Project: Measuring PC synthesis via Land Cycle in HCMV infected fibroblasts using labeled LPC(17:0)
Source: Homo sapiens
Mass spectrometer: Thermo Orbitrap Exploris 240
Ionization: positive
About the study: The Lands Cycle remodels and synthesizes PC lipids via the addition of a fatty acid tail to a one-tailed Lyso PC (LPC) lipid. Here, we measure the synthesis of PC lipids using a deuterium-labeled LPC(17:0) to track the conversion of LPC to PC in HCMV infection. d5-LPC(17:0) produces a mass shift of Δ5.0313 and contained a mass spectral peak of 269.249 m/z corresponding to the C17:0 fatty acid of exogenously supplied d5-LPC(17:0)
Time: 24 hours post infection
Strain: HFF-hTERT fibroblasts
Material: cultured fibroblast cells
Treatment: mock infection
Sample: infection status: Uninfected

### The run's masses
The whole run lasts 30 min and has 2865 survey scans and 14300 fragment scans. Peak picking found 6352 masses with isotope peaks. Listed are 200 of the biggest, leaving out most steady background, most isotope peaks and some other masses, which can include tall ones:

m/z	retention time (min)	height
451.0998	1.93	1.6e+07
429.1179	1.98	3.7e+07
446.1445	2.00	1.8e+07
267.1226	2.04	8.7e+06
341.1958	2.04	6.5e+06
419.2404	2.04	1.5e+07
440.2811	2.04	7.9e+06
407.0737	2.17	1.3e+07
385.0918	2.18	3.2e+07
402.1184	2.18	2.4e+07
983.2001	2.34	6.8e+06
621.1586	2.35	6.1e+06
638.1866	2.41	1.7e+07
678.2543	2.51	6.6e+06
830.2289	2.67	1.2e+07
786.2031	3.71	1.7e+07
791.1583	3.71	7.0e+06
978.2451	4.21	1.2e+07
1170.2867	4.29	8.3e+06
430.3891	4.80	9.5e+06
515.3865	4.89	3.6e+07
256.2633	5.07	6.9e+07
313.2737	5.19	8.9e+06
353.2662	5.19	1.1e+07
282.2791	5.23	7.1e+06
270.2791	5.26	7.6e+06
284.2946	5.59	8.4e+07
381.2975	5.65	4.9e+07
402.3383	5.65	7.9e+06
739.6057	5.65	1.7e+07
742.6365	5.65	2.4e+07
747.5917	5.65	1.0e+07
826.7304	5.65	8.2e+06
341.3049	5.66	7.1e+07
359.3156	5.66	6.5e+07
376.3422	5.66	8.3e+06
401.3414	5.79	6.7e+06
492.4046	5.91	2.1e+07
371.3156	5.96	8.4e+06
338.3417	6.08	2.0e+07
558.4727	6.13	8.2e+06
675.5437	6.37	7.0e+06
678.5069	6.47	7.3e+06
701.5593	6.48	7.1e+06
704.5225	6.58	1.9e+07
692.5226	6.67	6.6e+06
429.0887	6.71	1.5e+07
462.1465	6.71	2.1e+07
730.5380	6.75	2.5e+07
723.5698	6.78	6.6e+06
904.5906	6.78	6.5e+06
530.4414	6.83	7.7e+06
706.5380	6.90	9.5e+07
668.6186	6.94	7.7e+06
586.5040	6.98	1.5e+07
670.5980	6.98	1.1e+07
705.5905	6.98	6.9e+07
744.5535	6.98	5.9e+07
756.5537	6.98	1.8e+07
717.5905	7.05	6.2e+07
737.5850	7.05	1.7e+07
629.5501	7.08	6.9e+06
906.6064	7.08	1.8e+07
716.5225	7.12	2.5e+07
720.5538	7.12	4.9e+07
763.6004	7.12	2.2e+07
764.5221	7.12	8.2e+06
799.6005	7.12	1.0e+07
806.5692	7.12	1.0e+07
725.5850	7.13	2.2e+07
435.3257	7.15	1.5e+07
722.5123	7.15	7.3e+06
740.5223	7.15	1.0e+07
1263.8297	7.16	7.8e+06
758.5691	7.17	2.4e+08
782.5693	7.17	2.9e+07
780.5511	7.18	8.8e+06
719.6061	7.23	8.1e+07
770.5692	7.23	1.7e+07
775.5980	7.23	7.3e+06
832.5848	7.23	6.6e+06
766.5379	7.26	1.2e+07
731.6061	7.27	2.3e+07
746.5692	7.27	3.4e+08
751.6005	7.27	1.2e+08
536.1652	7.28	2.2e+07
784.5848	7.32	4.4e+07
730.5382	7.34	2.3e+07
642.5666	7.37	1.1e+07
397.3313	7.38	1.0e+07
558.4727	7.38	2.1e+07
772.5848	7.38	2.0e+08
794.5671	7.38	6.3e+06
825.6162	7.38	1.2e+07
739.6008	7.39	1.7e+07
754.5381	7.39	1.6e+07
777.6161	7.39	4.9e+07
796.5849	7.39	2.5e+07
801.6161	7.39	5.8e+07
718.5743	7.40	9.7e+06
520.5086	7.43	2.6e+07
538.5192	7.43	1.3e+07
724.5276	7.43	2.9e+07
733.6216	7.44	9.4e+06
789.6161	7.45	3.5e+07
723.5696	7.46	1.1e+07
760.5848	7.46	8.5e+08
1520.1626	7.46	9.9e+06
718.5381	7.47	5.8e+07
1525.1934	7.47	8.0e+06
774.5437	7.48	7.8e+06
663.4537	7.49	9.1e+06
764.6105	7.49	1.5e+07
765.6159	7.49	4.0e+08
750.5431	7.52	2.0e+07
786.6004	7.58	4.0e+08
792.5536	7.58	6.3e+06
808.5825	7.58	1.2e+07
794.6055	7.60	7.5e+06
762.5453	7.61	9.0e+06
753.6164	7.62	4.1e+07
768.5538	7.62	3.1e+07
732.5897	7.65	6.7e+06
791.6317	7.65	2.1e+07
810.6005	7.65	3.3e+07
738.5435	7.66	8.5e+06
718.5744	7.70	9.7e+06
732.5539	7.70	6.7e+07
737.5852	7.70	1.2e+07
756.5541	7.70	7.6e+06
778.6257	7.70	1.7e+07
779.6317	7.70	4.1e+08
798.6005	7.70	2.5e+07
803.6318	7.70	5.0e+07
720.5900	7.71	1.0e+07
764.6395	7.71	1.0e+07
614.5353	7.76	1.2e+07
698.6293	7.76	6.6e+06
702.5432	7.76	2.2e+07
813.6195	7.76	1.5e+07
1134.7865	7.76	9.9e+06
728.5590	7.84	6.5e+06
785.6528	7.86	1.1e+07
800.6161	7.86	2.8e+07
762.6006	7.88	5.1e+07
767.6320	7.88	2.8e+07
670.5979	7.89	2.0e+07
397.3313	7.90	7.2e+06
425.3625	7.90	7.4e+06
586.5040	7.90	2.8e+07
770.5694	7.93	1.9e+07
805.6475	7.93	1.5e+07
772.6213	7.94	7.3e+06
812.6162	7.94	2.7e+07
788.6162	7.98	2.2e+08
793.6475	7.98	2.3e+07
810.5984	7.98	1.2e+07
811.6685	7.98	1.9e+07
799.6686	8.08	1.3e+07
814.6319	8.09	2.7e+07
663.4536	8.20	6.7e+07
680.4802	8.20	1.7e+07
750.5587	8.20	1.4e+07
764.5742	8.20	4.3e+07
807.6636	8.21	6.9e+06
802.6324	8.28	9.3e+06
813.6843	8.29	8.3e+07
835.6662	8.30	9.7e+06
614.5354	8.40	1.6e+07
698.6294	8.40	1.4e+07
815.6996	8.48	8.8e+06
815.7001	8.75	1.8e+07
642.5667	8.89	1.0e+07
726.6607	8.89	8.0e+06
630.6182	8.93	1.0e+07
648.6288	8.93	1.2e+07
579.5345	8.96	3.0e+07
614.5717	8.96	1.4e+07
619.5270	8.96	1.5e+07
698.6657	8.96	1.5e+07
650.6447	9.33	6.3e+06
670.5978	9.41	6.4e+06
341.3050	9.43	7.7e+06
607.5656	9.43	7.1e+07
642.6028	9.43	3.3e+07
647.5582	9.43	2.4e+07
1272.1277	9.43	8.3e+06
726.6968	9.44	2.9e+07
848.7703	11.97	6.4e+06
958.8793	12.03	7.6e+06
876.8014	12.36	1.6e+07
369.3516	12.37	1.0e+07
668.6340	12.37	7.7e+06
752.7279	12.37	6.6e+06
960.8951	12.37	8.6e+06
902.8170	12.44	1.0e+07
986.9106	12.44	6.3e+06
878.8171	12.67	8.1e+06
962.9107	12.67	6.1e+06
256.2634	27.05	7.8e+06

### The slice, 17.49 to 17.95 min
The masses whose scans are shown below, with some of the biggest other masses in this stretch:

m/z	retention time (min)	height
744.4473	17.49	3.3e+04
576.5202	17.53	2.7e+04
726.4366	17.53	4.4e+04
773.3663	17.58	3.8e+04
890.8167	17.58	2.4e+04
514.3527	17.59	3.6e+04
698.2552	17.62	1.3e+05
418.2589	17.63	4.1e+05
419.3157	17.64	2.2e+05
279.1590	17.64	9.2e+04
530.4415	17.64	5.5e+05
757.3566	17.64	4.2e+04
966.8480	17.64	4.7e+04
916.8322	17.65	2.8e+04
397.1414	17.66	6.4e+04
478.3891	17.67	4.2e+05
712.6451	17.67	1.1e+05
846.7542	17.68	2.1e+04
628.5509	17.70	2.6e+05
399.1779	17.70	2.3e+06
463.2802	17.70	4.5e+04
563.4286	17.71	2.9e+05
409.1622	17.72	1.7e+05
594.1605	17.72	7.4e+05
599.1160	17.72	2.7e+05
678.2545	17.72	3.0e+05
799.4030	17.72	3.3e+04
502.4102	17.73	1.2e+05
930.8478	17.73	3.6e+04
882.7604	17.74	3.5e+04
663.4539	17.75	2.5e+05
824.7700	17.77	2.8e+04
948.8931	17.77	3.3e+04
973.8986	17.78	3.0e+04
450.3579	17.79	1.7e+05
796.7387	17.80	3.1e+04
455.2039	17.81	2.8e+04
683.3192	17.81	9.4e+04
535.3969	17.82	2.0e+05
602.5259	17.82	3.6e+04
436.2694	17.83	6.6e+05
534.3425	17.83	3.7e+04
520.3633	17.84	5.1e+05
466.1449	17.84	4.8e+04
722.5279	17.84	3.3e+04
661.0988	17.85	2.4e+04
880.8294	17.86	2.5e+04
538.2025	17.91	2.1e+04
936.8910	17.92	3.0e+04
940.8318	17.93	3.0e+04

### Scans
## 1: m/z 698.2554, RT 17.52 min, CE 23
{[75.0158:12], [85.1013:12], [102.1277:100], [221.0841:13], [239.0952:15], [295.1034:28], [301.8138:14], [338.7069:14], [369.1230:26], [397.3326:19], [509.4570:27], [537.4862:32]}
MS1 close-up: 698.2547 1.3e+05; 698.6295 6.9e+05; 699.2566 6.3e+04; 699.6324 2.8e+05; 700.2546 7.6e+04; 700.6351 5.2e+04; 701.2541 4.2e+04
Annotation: No formula scored well. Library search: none. The spectrum may be mixed.

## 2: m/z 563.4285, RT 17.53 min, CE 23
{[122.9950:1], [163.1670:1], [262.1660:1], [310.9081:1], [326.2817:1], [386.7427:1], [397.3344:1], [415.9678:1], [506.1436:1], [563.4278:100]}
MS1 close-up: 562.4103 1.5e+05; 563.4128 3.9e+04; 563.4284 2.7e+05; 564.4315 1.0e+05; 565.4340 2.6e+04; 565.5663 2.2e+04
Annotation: Tentative composition C32H60NaO6+. This scan alone may not settle the call.

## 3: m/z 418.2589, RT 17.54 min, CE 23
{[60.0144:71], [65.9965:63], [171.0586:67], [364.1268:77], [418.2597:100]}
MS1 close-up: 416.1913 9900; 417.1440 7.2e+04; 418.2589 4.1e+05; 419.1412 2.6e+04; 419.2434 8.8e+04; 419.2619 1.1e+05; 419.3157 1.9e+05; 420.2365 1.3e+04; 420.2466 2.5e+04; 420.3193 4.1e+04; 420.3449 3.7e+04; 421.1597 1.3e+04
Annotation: Tentative composition C24H36NO5+. This ion alone may not settle the call.

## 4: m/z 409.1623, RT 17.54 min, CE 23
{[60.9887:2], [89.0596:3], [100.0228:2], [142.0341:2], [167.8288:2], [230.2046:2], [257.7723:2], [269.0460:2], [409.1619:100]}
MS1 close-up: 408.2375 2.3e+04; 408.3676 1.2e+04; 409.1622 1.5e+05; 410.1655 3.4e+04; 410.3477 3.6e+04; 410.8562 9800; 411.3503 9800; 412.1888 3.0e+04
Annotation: Tentative composition C22H26NaO6+. This ion alone may not settle the call.

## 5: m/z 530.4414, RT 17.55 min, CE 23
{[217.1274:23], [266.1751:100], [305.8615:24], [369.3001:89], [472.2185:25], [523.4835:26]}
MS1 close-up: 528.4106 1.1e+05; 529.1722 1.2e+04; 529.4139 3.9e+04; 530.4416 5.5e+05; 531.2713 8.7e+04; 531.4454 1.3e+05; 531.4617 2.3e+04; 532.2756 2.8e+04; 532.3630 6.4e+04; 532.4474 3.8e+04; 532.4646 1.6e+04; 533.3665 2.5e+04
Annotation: Assigned product ions: 369.3001 C22H41O4+, 266.1751 C15H24NO3+. Tentative composition C30H60NO6+. Estimated probability 0.51.

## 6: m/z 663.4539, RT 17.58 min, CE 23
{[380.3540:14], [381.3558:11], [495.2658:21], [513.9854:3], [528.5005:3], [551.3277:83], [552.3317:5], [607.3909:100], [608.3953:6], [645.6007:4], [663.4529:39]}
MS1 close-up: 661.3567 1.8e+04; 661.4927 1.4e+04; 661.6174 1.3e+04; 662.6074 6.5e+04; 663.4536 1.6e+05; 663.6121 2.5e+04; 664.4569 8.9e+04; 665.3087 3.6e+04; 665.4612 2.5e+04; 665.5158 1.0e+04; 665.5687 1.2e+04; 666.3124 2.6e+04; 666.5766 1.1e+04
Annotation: Neutral losses: C4H8 to 607.3909. Assigned ions: 607.3909 C38H56O4P+, 551.3277 C34H48O4P+, 495.2658 C30H40O4P+. [M+H]+ of C42H63O4P, probably Tris(2,4-di-tert-butylphenyl)phosphate, CC(C)(C)c1ccc(OP(=O)(Oc2ccc(C(C)(C)C)cc2C(C)(C)C)Oc2ccc(C(C)(C)C)cc2C(C)(C)C)c(C(C)(C)C)c1. Estimated probability 0.78. Class: Organic phosphoric acids and derivatives.
Candidates for C42H63O4P [M+H]+, with the chance of each:
Tris(2,4-di-tert-butylphenyl)phosphate, CC(C)(C)c1ccc(OP(=O)(Oc2ccc(C(C)(C)C)cc2C(C)(C)C)Oc2ccc(C(C)(C)C)cc2C(C)(C)C)c(C(C)(C)C)c1: 0.78
not listed: 0.22

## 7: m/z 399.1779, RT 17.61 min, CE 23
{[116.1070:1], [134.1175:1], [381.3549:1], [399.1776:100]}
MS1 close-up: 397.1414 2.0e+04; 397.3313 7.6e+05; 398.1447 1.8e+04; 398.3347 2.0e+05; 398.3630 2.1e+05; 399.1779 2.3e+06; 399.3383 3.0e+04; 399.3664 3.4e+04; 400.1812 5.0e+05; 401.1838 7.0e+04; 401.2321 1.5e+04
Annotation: Tentative composition C21H28NaO6+. This ion alone may not settle the call.

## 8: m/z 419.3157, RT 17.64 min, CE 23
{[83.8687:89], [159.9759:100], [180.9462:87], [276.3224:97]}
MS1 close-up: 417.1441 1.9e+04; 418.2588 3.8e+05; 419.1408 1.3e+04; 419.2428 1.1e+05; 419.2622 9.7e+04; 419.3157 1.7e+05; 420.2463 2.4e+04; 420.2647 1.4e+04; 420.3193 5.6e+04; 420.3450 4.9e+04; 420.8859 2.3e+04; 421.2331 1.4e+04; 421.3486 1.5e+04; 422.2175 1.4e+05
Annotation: Tentative composition C26H43O4+. Much of the strong signal is not assigned to this ion. The spectrum may be mixed.

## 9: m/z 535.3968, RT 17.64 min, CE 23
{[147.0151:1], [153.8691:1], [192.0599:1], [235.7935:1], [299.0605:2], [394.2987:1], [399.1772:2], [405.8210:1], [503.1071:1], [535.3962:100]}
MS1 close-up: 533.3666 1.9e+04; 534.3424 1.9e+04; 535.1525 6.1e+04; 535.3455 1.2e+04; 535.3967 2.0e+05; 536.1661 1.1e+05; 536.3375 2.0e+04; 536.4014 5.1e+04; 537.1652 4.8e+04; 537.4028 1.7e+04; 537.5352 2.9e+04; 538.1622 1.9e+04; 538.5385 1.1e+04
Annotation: Tentative composition C30H56NaO6+. This ion alone may not settle the call.

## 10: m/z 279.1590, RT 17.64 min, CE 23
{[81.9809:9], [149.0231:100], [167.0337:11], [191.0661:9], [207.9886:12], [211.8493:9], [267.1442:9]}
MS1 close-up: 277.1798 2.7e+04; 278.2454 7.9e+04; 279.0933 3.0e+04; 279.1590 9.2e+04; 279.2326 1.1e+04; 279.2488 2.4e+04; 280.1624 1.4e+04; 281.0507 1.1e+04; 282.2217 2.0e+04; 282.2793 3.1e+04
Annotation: Composition C16H23O4+; not identified further. Estimated probability 0.98. Class: Benzene and substituted derivatives. This scan alone may not settle the call.
Candidates for C16H22O4 [M+H]+, with the chance of each:
Diisobutyl phthalate, CC(C)COC(=O)c1ccccc1C(=O)OCC(C)C: 0.27
Octyl hydrogen phthalate, CCCCCCCCOC(=O)c1ccccc1C(=O)O: 0.05
MEHP, CCCCC(CC)COC(=O)c1ccccc1C(=O)O: 0.05
Dibutyl phthalate, CCCCOC(=O)c1ccccc1C(=O)OCCCC: 0.03
not listed: 0.60

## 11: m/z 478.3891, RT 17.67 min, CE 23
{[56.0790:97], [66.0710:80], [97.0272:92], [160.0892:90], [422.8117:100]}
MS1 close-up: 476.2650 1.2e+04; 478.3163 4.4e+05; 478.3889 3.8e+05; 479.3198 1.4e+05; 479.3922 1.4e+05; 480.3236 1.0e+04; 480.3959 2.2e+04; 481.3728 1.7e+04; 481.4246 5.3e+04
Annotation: Composition C29H52NO4+; not identified further. This scan alone may not settle the call. Much of the strong signal is not assigned to this ion. The spectrum may be mixed.

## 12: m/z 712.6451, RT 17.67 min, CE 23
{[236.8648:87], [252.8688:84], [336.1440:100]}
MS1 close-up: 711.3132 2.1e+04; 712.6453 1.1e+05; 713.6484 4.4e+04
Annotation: Tentative composition C43H86NO6+.

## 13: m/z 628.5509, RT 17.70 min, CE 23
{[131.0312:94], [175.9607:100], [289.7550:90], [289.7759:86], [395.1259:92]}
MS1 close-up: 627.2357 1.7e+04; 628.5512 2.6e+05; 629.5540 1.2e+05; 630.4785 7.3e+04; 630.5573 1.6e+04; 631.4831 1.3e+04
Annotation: Tentative composition C37H74NO6+. This scan alone may not settle the call. Much of the strong signal is not assigned to this ion.

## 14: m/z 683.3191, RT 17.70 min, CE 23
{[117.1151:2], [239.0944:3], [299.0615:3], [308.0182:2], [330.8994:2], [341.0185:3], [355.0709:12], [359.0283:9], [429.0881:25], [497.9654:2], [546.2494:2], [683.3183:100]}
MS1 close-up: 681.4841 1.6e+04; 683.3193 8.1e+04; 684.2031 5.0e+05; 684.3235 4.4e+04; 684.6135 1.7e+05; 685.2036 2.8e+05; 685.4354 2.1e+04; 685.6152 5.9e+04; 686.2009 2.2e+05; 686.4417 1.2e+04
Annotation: Reads as siloxane background ion. Estimated probability 0.95.

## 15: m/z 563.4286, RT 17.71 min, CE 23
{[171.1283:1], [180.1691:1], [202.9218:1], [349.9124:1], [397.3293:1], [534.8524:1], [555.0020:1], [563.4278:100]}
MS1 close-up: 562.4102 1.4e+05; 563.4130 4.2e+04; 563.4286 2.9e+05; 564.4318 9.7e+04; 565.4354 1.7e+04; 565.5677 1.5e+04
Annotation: Tentative composition C32H60NaO6+. This scan alone may not settle the call.

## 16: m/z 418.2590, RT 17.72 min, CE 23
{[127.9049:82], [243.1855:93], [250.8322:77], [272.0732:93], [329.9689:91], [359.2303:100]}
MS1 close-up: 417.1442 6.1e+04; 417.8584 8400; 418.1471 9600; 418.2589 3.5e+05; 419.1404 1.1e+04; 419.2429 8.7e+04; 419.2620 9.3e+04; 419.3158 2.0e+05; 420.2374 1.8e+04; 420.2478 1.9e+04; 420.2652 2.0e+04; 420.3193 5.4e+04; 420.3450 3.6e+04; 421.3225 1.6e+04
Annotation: Tentative composition C24H36NO5+. This ion alone may not settle the call.

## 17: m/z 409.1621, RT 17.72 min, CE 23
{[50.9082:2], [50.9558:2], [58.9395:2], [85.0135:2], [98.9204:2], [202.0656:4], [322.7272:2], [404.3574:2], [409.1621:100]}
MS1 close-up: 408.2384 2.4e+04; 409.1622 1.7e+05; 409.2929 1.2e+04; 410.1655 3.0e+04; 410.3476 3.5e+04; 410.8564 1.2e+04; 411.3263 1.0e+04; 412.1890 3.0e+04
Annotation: Tentative composition C22H26NaO6+. This ion alone may not settle the call.

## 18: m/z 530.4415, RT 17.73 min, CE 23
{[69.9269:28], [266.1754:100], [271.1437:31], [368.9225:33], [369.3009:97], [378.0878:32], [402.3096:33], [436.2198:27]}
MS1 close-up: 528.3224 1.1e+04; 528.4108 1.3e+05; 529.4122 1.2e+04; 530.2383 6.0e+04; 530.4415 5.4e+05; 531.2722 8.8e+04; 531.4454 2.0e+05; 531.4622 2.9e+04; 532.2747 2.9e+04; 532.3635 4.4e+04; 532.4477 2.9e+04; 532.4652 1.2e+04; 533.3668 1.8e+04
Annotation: Tentative composition C30H60NO6+. This scan alone may not settle the call.

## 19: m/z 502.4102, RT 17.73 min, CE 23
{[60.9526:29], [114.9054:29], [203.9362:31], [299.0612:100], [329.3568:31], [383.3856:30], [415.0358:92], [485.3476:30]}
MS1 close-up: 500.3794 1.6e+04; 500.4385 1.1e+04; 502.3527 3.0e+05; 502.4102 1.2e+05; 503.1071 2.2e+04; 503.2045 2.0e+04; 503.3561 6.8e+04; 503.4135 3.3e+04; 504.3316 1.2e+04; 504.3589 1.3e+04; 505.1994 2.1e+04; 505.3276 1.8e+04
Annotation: Reads as siloxane background ion. This scan alone may not settle the call. Estimated probability 0.93. The spectrum may be mixed.

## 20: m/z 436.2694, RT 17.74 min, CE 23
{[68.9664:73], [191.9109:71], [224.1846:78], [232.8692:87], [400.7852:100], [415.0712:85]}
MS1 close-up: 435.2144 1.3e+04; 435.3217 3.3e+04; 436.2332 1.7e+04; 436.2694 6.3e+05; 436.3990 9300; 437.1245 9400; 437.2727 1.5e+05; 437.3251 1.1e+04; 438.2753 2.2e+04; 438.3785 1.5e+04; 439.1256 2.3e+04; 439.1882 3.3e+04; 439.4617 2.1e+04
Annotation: Tentative composition C24H38NO6+. This scan alone may not settle the call. Much of the strong signal is not assigned to this ion.

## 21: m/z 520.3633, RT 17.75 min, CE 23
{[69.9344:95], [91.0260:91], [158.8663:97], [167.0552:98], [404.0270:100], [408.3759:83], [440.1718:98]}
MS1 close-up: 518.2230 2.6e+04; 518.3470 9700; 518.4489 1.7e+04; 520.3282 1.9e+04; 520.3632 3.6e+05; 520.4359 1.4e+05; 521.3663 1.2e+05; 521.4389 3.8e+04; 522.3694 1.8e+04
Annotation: Tentative composition C30H50NO6+. This scan alone may not settle the call. Much of the strong signal is not assigned to this ion.

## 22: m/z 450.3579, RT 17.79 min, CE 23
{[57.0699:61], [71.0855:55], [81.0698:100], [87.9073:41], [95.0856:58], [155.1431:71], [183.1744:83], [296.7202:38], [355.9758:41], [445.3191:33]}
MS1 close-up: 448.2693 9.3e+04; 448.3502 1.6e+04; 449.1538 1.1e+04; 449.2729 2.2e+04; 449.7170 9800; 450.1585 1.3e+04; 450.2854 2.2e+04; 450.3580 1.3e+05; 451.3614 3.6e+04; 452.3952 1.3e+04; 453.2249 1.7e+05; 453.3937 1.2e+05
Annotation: Tentative composition C27H48NO4+. Estimated probability 0.89.
Candidates for C27H44O4 [M+NH4]+, with the chance of each:
(2-decanoyloxyphenyl) undecanoate, CCCCCCCCCCC(=O)Oc1ccccc1OC(=O)CCCCCCCCC: 0.11
not listed: 0.89

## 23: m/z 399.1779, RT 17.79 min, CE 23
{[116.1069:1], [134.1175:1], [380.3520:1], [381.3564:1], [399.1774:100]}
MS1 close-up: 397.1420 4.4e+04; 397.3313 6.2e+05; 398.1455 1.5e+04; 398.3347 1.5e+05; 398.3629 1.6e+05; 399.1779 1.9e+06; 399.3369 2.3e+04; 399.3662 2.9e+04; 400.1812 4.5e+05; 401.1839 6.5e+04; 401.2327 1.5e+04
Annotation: Tentative composition C21H28NaO6+. This ion alone may not settle the call.

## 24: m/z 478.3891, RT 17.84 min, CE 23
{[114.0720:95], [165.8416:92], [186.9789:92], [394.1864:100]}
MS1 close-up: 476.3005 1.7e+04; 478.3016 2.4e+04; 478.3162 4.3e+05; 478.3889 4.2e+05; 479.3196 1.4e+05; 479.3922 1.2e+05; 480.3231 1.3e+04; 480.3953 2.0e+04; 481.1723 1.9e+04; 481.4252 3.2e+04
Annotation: Tentative composition C29H52NO4+. This scan alone may not settle the call. Much of the strong signal is not assigned to this ion. The spectrum may be mixed.

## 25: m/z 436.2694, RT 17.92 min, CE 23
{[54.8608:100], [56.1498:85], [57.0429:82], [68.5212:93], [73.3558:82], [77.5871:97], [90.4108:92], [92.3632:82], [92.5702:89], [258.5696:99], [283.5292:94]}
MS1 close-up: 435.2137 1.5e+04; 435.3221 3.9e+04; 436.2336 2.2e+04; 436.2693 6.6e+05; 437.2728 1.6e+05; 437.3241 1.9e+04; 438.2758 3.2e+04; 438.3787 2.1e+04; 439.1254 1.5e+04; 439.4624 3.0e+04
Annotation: Tentative composition C24H38NO6+. This scan alone may not settle the call. Much of the strong signal is not assigned to this ion.

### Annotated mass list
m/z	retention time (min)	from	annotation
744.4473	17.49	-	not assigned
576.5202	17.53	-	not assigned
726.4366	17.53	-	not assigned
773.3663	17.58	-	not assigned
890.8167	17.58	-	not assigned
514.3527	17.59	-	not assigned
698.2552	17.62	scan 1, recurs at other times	not assigned (perhaps background, or a peak's tail)
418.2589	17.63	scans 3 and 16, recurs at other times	tentatively C24H36NO5+ (perhaps background, or a peak's tail)
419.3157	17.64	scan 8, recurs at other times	tentatively C26H43O4+ (the spectrum may be mixed) (perhaps background, or a peak's tail)
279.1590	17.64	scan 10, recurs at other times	probably C16H23O4+ (perhaps background, or a peak's tail)
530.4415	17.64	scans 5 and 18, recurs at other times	tentatively C30H60NO6+ (perhaps background, or a peak's tail)
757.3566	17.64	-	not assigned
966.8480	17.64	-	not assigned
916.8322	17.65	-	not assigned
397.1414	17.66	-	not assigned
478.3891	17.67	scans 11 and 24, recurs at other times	probably C29H52NO4+ (the spectrum may be mixed) (perhaps background, or a peak's tail)
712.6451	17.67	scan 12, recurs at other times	tentatively C43H86NO6+ (perhaps background, or a peak's tail)
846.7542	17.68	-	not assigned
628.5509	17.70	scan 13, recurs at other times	tentatively C37H74NO6+ (the spectrum may be mixed) (perhaps background, or a peak's tail)
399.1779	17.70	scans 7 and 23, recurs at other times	tentatively C21H28NaO6+ (perhaps background, or a peak's tail)
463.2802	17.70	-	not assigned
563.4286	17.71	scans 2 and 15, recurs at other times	tentatively C32H60NaO6+ (perhaps background, or a peak's tail)
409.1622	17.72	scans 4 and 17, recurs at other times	tentatively C22H26NaO6+ (perhaps background, or a peak's tail)
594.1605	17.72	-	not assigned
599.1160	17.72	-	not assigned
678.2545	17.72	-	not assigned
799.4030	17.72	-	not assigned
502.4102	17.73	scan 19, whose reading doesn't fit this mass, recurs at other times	not assigned (perhaps background, or a peak's tail)
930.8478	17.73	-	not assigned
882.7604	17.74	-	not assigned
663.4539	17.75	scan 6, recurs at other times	likely Tris(2,4-di-tert-butylphenyl)phosphate, C42H63O4P [M+H]+, usually a lab contaminant (perhaps background, or a peak's tail)
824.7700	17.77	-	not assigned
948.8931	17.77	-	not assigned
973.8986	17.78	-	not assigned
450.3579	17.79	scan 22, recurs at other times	tentatively C27H48NO4+ (perhaps background, or a peak's tail)
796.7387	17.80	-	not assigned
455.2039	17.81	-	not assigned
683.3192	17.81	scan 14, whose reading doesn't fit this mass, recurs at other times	not assigned (perhaps background, or a peak's tail)
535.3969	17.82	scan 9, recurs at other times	tentatively C30H56NaO6+ (perhaps background, or a peak's tail)
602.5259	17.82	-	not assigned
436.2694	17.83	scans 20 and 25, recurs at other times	tentatively C24H38NO6+ (the spectrum may be mixed) (perhaps background, or a peak's tail)
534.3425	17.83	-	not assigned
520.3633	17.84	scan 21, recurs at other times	tentatively C30H50NO6+ (the spectrum may be mixed) (perhaps background, or a peak's tail)
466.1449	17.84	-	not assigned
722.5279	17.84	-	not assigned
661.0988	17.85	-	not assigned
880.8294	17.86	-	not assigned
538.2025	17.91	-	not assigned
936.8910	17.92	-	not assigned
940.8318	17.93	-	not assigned